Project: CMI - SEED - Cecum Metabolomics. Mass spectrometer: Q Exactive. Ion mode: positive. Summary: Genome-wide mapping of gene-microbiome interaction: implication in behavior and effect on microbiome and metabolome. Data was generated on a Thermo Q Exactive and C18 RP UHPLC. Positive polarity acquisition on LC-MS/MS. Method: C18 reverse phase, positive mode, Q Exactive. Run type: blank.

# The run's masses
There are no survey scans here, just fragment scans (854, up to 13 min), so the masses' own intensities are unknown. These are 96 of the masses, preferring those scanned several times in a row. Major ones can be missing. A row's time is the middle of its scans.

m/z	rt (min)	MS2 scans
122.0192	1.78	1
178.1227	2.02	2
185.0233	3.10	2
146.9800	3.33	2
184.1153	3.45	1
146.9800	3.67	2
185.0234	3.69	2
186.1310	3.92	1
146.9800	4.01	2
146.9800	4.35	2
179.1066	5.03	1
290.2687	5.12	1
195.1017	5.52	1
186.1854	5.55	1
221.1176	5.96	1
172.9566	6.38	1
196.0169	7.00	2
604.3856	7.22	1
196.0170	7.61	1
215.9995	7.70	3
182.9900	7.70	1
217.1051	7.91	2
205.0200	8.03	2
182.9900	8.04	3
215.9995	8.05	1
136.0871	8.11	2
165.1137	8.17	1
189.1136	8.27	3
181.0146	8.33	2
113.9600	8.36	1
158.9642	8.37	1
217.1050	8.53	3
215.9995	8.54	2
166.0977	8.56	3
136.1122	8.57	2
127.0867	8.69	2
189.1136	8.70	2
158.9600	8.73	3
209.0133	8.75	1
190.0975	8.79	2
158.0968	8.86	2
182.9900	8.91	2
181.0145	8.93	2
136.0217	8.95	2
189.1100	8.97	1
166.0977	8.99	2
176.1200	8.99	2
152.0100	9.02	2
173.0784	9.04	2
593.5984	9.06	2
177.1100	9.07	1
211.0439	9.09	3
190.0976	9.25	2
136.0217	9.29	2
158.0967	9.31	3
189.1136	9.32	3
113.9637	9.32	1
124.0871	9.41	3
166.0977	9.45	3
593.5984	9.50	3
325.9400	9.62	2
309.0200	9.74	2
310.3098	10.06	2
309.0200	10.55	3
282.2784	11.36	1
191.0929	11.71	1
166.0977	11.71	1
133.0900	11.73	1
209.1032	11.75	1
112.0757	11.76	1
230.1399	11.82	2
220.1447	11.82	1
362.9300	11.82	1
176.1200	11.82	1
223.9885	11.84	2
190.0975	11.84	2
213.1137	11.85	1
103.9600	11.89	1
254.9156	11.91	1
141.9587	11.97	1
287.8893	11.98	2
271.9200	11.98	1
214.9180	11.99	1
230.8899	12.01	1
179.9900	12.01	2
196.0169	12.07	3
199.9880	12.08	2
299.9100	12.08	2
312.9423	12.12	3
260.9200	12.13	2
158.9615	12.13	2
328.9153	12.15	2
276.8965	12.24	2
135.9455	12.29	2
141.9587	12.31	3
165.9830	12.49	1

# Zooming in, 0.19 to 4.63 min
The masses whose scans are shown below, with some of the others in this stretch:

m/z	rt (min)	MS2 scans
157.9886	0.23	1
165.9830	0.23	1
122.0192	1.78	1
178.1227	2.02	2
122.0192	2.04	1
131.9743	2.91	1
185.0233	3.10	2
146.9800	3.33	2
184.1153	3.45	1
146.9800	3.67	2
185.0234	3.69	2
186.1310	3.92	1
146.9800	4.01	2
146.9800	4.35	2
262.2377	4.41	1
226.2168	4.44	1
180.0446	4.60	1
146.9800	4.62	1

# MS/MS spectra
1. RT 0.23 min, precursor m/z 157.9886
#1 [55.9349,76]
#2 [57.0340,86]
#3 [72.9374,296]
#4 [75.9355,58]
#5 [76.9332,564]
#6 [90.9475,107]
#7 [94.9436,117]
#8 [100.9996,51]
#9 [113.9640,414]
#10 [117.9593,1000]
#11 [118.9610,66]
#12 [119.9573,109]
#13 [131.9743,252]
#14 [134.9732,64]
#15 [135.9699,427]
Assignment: Likely inorganic or metal-containing ion. Estimated probability 0.80.

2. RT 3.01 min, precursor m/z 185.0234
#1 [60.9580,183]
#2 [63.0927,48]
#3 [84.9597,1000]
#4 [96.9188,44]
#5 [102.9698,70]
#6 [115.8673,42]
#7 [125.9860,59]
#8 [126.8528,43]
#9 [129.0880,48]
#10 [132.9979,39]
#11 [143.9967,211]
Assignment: Likely inorganic or metal-containing ion. Estimated probability 0.80.

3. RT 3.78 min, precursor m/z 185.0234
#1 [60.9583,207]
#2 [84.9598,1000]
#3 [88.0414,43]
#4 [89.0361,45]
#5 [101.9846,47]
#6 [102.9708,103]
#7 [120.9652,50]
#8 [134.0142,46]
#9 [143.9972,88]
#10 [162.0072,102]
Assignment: Likely inorganic or metal-containing ion. Estimated probability 0.80.

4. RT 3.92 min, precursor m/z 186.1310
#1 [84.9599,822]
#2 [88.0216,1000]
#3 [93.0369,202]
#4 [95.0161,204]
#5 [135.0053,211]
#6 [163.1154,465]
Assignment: Ion formula probably C10H20NS+.

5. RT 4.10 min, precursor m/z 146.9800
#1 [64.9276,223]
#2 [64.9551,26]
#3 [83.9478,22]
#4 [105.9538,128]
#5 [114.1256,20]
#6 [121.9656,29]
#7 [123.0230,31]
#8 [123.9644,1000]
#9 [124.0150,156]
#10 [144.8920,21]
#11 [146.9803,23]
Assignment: Likely inorganic or metal-containing ion. This scan alone may not settle the call. Estimated probability 0.78.

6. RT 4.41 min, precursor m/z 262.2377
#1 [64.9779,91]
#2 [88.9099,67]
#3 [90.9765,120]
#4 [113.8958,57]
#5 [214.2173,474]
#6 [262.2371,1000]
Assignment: Ion formula probably C14H32NO3+. Estimated probability 0.64.
Annotated peaks: m/z 262.2371 C14H32NO3+ precursor; m/z 214.2173 C13H28NO+ (CH4O2 lost)

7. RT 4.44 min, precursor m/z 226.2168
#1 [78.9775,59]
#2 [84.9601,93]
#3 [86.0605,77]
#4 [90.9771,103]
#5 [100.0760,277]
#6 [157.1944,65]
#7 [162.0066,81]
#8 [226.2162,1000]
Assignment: Ion formula C14H28NO+; adduct and structure open. This scan alone may not settle the call. Estimated probability 0.97.
Annotated peaks: m/z 226.2162 C14H28NO+ precursor; m/z 157.1944 C11H25+ (C3H3NO lost); m/z 100.0760 C5H10NO+; m/z 86.0605 C4H8NO+

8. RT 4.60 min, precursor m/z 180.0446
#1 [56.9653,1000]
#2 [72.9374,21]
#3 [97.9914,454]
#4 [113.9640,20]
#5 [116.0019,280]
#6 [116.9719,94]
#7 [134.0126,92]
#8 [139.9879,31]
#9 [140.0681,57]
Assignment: Probably not a sample metabolite as such: calcium adduct ion, CaC6H10N3O+. Estimated probability 0.94.

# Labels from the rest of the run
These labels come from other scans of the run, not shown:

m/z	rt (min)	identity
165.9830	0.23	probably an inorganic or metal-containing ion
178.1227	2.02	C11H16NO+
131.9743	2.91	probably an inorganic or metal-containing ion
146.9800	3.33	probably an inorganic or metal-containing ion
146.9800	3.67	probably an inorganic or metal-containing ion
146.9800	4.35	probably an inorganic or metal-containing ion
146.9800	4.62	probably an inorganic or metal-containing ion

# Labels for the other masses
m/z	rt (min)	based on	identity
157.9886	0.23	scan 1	probably an inorganic or metal-containing ion
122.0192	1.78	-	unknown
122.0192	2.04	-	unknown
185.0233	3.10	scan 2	probably an inorganic or metal-containing ion
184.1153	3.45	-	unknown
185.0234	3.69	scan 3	probably an inorganic or metal-containing ion
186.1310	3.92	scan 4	tentatively C10H20NS+
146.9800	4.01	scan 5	probably an inorganic or metal-containing ion
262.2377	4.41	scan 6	tentatively C14H32NO3+
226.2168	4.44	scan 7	probably C14H28NO+
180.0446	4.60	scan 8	probably a calcium adduct ion